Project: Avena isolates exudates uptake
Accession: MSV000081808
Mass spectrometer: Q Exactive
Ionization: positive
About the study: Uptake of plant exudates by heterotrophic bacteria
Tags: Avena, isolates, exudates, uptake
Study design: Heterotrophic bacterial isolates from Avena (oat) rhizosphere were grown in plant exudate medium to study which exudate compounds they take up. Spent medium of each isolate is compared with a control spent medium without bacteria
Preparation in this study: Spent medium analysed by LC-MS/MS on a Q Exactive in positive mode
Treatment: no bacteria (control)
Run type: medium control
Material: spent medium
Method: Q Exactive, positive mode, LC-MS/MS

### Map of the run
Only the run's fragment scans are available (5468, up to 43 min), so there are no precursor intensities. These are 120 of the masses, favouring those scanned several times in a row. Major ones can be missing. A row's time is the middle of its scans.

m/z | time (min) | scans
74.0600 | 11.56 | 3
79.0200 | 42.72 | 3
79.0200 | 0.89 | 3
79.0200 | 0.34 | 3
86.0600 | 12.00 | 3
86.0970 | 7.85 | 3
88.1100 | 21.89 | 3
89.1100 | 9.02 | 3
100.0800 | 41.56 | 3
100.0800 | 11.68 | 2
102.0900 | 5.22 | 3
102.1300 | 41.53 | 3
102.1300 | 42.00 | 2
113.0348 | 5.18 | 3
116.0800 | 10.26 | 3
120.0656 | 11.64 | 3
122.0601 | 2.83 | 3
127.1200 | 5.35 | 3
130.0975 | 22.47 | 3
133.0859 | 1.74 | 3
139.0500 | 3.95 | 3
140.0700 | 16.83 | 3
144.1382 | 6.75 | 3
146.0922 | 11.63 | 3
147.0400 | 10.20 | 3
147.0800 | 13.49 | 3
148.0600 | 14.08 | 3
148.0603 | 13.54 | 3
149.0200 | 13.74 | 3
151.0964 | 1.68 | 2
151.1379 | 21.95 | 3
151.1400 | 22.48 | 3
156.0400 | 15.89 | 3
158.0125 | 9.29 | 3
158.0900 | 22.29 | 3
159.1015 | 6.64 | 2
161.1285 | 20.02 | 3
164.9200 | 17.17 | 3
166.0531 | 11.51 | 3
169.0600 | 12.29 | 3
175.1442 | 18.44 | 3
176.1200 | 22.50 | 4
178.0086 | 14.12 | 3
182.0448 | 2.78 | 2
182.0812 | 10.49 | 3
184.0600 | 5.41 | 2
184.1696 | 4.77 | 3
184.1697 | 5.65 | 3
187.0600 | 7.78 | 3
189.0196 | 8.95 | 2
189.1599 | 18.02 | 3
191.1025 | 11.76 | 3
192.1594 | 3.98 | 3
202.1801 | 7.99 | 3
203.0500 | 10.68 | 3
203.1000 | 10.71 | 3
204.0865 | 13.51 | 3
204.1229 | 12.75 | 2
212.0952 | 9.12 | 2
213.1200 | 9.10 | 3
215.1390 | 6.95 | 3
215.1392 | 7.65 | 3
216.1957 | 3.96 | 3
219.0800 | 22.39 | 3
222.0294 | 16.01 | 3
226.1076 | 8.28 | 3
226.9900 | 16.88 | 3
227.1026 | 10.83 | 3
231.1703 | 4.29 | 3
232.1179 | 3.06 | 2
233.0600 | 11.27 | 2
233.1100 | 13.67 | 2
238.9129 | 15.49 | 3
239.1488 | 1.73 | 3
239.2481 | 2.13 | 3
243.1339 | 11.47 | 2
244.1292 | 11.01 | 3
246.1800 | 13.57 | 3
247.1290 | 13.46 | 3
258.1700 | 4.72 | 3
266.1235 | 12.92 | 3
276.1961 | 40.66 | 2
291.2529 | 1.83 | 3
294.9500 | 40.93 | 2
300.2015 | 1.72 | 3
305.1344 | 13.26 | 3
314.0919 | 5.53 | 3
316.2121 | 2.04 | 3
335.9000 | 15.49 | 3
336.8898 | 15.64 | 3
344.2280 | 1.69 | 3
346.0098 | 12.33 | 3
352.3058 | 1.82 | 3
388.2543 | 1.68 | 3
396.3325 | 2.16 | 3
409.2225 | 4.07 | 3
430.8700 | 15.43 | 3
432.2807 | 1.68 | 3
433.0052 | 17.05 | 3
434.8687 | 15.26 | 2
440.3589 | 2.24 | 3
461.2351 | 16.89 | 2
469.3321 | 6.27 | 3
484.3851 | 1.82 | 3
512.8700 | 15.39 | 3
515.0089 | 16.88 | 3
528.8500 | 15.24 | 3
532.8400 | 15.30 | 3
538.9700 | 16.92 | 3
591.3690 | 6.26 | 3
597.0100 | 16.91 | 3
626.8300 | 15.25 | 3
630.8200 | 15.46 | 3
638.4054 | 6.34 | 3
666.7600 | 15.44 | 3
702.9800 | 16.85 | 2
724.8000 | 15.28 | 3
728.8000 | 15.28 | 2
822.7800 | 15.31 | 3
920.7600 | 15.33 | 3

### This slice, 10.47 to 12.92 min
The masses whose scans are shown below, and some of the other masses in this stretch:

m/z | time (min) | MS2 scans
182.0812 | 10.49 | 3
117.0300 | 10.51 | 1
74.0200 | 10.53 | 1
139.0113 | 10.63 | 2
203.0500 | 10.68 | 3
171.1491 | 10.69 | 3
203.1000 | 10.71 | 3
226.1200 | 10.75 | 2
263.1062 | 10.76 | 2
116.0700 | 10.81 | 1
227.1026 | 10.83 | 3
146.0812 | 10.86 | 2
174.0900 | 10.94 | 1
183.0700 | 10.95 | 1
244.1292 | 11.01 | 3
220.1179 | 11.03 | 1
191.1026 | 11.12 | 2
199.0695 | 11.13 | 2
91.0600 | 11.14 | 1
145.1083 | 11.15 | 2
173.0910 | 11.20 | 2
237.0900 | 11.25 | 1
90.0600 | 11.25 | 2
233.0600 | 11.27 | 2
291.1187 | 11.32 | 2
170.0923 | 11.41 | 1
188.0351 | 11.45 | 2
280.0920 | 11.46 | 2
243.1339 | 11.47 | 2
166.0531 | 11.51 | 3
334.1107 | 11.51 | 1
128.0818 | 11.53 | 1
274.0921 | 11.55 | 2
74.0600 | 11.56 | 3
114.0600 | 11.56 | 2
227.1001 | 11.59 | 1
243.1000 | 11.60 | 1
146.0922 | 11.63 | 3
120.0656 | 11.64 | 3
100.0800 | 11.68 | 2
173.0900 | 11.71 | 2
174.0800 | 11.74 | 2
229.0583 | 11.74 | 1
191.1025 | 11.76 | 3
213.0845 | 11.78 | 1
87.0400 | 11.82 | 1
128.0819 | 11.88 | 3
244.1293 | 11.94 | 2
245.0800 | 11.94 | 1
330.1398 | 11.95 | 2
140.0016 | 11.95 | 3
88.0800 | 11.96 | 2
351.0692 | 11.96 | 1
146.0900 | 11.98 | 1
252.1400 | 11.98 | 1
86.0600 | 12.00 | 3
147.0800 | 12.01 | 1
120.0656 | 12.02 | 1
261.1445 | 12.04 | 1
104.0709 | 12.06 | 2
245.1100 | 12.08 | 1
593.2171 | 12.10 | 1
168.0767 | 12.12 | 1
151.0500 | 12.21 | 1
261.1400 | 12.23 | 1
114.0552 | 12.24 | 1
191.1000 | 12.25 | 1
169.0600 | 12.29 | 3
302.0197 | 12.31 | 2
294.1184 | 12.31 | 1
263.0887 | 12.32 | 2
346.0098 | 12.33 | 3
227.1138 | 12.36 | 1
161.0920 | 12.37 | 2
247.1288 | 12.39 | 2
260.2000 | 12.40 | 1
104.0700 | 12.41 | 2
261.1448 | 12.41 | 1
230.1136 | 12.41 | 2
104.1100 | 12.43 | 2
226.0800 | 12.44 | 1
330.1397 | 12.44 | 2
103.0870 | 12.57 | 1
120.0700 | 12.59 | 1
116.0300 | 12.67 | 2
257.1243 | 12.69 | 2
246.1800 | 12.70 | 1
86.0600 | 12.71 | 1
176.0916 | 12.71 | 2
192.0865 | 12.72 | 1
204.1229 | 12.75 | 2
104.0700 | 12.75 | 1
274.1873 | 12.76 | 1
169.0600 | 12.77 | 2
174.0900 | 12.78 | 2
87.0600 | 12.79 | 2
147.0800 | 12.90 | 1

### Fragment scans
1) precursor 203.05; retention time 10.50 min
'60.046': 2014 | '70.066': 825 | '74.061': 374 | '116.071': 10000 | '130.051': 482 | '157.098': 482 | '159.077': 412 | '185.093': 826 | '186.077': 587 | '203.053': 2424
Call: By mass alone: 116.071 C5H10NO2+, 70.066 C4H8N+, 60.046 C2H6NO+.

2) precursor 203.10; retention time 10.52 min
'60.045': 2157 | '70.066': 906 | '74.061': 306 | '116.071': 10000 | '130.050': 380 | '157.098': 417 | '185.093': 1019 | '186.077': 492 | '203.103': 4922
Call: By mass alone: 60.045 C2H6NO+.

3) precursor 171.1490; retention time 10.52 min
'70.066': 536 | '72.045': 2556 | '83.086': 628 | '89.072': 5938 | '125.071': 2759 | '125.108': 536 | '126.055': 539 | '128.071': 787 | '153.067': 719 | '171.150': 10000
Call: By mass alone: 125.108 C7H13N2+, 89.072 C3H9N2O+, 83.086 C6H11+, 72.045 C3H6NO+, 70.066 C4H8N+.

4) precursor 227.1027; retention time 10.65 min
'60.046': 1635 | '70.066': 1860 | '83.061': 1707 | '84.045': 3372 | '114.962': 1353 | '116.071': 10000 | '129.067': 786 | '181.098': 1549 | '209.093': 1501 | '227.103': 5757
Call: [M+H]+ of C10H14N2O4. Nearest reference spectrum PyroGlu-Pro, O=C1CCC(C(=O)N2CCCC2C(=O)O)N1; the fit is partial, so an isomer is as likely. Class: Organic acids and derivatives / Carboxylic acids and derivatives.
Peak assignments:
- 227.103 = C10H15N2O4+ precursor
- 209.093 = C10H13N2O3+
- 181.098 = C9H13N2O2+
- 116.071 = C5H10NO2+
- 84.045 = C4H6NO+
- 70.066 = C4H8N+

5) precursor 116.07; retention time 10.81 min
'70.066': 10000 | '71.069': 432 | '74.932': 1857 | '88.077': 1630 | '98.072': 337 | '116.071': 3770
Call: By mass alone: 88.077 C4H10NO+, 70.066 C4H8N+. Often a marker: 70.066 (proline immonium); isomers are possible.

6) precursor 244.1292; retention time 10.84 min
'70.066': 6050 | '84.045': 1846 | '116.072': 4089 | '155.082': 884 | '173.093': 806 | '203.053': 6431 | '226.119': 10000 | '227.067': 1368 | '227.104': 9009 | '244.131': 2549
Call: By mass alone: 173.093 C7H13N2O3+, 116.072 C5H10NO2+, 84.045 C4H6NO+, 70.066 C4H8N+. Often a marker: 84.045 (glutamate or glutamine fragment), 70.066 (proline immonium); isomers are possible.

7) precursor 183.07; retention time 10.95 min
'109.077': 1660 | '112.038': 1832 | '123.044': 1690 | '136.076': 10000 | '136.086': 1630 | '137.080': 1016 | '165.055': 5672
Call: By mass alone: 136.076 C8H10NO+, 109.077 C6H9N2+. Often a marker: 136.076 (tyrosine immonium); isomers are possible.

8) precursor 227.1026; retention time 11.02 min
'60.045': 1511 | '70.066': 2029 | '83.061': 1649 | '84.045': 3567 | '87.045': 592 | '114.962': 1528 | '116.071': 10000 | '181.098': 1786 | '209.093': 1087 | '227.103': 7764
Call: [M+H]+ of C10H14N2O4. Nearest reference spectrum PyroGlu-Pro, O=C1CCC(C(=O)N2CCCC2C(=O)O)N1; the fit is partial, so an isomer is as likely.
Peak assignments:
- 227.103 = C10H15N2O4+ precursor
- 209.093 = C10H13N2O3+
- 181.098 = C9H13N2O2+
- 116.071 = C5H10NO2+
- 84.045 = C4H6NO+
- 70.066 = C4H8N+

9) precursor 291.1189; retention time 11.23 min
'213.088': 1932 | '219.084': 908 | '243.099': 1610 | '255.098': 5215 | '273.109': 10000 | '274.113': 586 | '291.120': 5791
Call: Not annotated.

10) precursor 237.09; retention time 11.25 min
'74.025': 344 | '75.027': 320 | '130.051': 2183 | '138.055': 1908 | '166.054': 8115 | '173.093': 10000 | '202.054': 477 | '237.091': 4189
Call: By mass alone: 173.093 C7H13N2O3+, 130.051 C5H8NO3+.

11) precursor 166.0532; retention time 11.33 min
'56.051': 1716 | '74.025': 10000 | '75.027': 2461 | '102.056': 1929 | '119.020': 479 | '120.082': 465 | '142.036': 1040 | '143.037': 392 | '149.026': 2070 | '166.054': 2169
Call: [M+H]+ of Methionine sulfoxide (C5H11NO3S); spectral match. CS(=O)CCC(N)C(=O)O Stereochemistry is not determined.
Peak assignments:
- 166.054 = C5H12NO3S+ precursor
- 149.026 = C5H9O3S+
- 102.056 = C4H8NO2+ from *CCC(N)C(=O)O
- 74.025 = C2H4NO2+
- 56.051 = C3H6N+

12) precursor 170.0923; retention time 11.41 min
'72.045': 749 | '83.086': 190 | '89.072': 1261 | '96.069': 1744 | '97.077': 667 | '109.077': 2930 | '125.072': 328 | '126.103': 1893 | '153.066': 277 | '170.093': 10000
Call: [M+H]+, C7H11N3O2, n1cc(CC(N)C(=O)O)n(C)c1, 3-methylhistidine [level 2] Ambiguous: 1-Methyl-L-histidine (Cn1cnc(CC(N)C(=O)O)c1) fits too. Belongs to Organic acids and derivatives > Carboxylic acids and derivatives.
Peak assignments:
- 170.093 = C7H12N3O2+ precursor
- 153.066 = C7H9N2O2+
- 126.103 = C6H12N3+
- 125.072 = C6H9N2O+
- 109.077 = C6H9N2+
- 97.077 = C5H9N2+

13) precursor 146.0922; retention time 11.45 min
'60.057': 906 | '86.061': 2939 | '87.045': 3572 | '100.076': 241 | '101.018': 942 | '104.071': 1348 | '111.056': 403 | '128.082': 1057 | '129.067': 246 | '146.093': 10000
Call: [M+H]+ of 4-guanidinobutanoic acid (C5H11N3O2); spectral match. N=C(N)NCCCC(=O)O. Compound class: Organic acids and derivatives / Carboxylic acids and derivatives.
Peak assignments:
- 146.093 = C5H12N3O2+ precursor
- 129.067 = C5H9N2O2+
- 128.082 = C5H10N3O+
- 111.056 = C5H7N2O+
- 104.071 = C4H10NO2+
- 87.045 = C4H7O2+ from *CCCC(=O)O
- 86.061 = C4H8NO+

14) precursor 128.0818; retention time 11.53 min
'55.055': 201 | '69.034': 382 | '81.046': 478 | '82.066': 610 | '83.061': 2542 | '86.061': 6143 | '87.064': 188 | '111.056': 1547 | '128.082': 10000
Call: C5H11N3O2, seen as [M+H-H2O]+. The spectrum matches 4-guanidinobutanoic acid, N=C(N)NCCCC(=O)O (MSI level 2). (Organic acids and derivatives / Carboxylic acids and derivatives).
Peak assignments:
- 128.082 = C5H10N3O+ precursor
- 111.056 = C5H7N2O+
- 86.061 = C4H8NO+
- 83.061 = C4H7N2+
- 69.034 = C4H5O+

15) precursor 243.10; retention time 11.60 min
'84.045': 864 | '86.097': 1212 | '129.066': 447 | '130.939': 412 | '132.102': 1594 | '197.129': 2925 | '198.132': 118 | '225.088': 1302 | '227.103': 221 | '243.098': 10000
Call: By mass alone: 129.066 C5H9N2O2+, 86.097 C5H12N+, 84.045 C4H6NO+. Often a marker: 86.097 (leucine or isoleucine immonium), 84.045 (glutamate or glutamine fragment); isomers are possible.

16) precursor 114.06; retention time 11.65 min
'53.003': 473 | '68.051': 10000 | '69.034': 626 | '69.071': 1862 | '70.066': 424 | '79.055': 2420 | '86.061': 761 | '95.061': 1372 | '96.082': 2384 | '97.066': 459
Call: Unknown.

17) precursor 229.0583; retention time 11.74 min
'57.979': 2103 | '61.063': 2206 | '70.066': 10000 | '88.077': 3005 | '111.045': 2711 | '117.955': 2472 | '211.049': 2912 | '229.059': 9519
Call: By mass alone: 88.077 C4H10NO+, 70.066 C4H8N+. Often a marker: 70.066 (proline immonium); isomers are possible.

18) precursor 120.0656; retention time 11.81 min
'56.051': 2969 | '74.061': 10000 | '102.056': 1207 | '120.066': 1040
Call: C4H9NO3, seen as [M+H]+. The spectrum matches Homoserine, NC(CCO)C(=O)O (MSI level 2). Alternative with the same formula: threonine (CC(O)C(N)C(=O)O). Compound class: Organic acids and derivatives > Carboxylic acids and derivatives.
Peak assignments:
- 120.066 = C4H10NO3+ precursor
- 102.056 = C4H8NO2+
- 74.061 = C3H8NO+
- 56.051 = C3H6N+

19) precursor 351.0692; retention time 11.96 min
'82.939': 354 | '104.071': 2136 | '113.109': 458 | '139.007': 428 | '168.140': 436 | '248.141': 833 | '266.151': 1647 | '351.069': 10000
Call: By mass alone: 113.109 C6H13N2+, 104.071 C4H10NO2+.

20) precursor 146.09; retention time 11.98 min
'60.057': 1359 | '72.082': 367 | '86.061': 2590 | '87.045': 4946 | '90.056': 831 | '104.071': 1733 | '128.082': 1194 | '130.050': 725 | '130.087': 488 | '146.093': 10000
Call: By mass alone: 72.082 C4H10N+.

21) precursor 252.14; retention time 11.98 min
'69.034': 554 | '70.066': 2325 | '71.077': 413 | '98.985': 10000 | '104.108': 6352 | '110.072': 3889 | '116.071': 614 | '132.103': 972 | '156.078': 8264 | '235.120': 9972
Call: By mass alone: 132.103 C6H14NO2+, 104.108 C5H14NO+, 70.066 C4H8N+, 69.034 C4H5O+. Often a marker: 104.108 (choline), 70.066 (proline immonium); isomers are possible.

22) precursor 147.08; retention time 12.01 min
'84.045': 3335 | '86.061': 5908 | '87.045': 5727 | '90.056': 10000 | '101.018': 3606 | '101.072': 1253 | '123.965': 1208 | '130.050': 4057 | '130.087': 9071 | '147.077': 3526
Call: No annotation.

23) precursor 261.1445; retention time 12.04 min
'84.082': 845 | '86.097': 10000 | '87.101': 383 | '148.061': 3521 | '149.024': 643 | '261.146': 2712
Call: Formula C11H20N2O5, ion [M+H]+. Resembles Leu-Glu (CC(C)CC(N)C(=O)NC(CCC(=O)O)C(=O)O) but not peak for peak; possibly an isomer. Ambiguous: Isoleucylglutamate (CCC(C)C(N)C(=O)NC(CCC(=O)O)C(=O)O) fits too.
Peak assignments:
- 261.146 = C11H21N2O5+ precursor
- 148.061 = C5H10NO4+
- 86.097 = C5H12N+
- 84.082 = C5H10N+

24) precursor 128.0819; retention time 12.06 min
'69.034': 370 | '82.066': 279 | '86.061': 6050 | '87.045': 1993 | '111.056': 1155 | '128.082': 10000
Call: By mass alone: 111.056 C5H7N2O+, 86.061 C4H8NO+, 69.034 C4H5O+.

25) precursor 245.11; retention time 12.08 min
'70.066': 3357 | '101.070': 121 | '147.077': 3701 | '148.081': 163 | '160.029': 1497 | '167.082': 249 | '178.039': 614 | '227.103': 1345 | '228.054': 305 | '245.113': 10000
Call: By mass alone: 147.077 C5H11N2O3+, 70.066 C4H8N+. Often a marker: 70.066 (proline immonium); isomers are possible.

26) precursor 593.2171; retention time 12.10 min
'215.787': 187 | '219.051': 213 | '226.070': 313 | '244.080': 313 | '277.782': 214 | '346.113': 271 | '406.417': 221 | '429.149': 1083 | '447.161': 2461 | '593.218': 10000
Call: No annotation.

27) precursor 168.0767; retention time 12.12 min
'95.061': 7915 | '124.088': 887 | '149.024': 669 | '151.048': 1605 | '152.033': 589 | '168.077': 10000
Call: By mass alone: 95.061 C5H7N2+.

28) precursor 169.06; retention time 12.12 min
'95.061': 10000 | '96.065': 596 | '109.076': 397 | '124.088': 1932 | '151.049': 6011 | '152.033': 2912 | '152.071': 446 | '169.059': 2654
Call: By mass alone: 95.061 C5H7N2+.

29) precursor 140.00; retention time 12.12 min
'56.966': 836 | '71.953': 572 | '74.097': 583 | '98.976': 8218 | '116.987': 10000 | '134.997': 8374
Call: Reads as inorganic or metal-containing ion. Estimated probability 0.80.

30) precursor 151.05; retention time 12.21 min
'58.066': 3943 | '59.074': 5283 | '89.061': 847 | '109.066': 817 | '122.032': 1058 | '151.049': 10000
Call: By mass alone: 58.066 C3H8N+.

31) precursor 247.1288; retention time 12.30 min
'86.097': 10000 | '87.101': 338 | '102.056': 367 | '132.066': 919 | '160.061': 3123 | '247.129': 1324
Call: By mass alone: 132.066 C5H10NO3+, 86.097 C5H12N+. Often a marker: 86.097 (leucine or isoleucine immonium); isomers are possible.

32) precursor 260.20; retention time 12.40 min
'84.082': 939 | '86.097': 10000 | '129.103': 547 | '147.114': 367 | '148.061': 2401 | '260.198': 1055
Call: By mass alone: 86.097 C5H12N+, 84.082 C5H10N+. Often a marker: 86.097 (leucine or isoleucine immonium); isomers are possible.

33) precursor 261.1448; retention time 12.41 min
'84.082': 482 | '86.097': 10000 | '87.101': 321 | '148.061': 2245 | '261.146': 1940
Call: Leu-Glu, C11H20N2O5, [M+H]+, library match (level 2). SMILES CC(C)CC(N)C(=O)NC(CCC(=O)O)C(=O)O Ambiguous: Isoleucylglutamate (CCC(C)C(N)C(=O)NC(CCC(=O)O)C(=O)O) fits too.
Peak assignments:
- 261.146 = C11H21N2O5+ precursor
- 148.061 = C5H10NO4+
- 86.097 = C5H12N+
- 84.082 = C5H10N+

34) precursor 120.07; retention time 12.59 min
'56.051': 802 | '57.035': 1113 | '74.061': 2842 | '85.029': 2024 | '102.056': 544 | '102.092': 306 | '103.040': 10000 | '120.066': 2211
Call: Unassigned.

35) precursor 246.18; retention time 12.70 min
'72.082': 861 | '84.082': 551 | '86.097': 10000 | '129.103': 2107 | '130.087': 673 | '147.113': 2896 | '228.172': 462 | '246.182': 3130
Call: By mass alone: 147.113 C6H15N2O2+, 129.103 C6H13N2O+.

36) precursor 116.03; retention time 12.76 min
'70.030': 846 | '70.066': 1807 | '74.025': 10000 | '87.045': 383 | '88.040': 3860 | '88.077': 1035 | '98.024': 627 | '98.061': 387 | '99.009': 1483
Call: No confident match or formula.

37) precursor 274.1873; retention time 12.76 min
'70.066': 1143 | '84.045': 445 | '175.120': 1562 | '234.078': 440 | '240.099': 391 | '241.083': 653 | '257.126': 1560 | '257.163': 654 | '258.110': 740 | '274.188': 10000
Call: By mass alone: 70.066 C4H8N+. Often a marker: 70.066 (proline immonium); isomers are possible.

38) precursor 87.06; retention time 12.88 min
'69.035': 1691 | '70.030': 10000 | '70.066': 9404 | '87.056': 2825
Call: No confident match or formula.

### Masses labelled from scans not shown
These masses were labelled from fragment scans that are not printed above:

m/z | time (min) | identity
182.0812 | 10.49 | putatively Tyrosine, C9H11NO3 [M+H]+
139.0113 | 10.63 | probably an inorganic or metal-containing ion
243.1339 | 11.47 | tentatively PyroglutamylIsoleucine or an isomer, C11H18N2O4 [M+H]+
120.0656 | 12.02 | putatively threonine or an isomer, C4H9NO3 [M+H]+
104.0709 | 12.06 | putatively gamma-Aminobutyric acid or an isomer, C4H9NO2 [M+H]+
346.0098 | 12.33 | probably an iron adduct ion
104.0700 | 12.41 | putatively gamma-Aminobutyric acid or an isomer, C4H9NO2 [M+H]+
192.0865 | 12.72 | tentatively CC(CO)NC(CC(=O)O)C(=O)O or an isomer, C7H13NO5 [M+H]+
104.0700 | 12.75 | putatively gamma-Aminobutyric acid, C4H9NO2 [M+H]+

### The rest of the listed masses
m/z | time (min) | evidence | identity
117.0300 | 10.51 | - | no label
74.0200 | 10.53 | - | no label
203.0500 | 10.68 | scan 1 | no label
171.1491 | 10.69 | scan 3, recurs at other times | no label (perhaps background, or a peak's tail)
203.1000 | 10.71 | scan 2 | no label
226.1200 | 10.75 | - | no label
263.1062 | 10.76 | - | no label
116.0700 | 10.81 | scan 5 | no label
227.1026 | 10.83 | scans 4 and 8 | tentatively PyroGlu-Pro or an isomer, C10H14N2O4 [M+H]+
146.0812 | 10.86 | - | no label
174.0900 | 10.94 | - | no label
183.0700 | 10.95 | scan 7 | no label
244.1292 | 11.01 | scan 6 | no label
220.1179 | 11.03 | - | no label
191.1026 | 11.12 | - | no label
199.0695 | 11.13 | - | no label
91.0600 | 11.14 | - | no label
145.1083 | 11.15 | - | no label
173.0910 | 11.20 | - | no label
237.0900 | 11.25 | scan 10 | no label
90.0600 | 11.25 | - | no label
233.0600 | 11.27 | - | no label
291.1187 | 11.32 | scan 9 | no label
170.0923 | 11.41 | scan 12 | putatively 3-methylhistidine or an isomer, C7H11N3O2 [M+H]+
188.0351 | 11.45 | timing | probably [M+Na]+ of the molecule that gives 166.0531 (putatively Methionine sulfoxide)
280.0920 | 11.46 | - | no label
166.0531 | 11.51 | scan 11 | putatively Methionine sulfoxide, C5H11NO3S [M+H]+
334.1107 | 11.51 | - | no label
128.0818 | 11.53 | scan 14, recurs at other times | putatively 4-guanidinobutanoic acid, C5H11N3O2 [M+H-H2O]+ (perhaps background, or a peak's tail)
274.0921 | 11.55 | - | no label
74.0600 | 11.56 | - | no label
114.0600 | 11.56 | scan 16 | no label
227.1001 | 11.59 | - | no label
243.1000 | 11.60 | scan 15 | no label
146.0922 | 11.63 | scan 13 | putatively 4-guanidinobutanoic acid, C5H11N3O2 [M+H]+
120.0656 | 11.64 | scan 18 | putatively Homoserine or an isomer, C4H9NO3 [M+H]+
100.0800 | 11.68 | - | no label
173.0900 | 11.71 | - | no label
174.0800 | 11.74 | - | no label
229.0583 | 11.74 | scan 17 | no label
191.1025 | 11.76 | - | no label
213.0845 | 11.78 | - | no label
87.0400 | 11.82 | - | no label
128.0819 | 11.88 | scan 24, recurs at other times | no label (perhaps background, or a peak's tail)
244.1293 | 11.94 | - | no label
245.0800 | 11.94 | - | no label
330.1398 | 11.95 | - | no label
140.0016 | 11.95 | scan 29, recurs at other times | probably an inorganic or metal-containing ion (perhaps background, or a peak's tail)
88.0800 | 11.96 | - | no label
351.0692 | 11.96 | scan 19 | no label
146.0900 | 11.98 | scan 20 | no label
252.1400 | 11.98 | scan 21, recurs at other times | no label (perhaps background, or a peak's tail)
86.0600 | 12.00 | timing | probably [M+H-H2O]+ of the molecule that gives 104.0709 (putatively gamma-Aminobutyric acid or an isomer)
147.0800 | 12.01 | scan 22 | no label
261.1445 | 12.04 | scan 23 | tentatively Leu-Glu or an isomer, C11H20N2O5 [M+H]+
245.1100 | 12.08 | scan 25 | no label
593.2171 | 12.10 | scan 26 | no label
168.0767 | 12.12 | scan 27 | no label
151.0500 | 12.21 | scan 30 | no label
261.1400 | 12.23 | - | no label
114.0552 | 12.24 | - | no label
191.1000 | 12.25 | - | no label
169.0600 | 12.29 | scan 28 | no label
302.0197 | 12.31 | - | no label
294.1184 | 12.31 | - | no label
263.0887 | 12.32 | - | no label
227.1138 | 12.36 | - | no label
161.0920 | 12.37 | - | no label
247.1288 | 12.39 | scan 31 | no label
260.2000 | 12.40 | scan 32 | no label
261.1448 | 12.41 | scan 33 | putatively Leu-Glu or an isomer, C11H20N2O5 [M+H]+
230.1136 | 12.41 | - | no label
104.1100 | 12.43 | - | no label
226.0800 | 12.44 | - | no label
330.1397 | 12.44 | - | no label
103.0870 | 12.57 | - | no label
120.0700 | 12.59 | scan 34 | no label
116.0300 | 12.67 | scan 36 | no label
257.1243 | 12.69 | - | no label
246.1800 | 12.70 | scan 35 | no label
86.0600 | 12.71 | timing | probably [M+H-H2O]+ of the molecule that gives 104.0700 (putatively gamma-Aminobutyric acid)
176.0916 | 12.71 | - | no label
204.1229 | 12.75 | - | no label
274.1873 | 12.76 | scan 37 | no label
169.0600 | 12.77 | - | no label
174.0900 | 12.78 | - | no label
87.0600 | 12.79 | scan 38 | no label
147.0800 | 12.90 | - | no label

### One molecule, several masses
- At 11.51 min, 2 masses probably come from one molecule, putatively Methionine sulfoxide (C5H11NO3S): 166.0531 [M+H]+ and 188.0351 [M+Na]+.
- At 12.06 min, 2 masses probably come from one molecule, putatively gamma-Aminobutyric acid or an isomer (C4H9NO2): 104.0709 [M+H]+ and 86.0600 [M+H-H2O]+.
- At 12.75 min, 2 masses probably come from one molecule, putatively gamma-Aminobutyric acid (C4H9NO2): 104.0700 [M+H]+ and 86.0600 [M+H-H2O]+.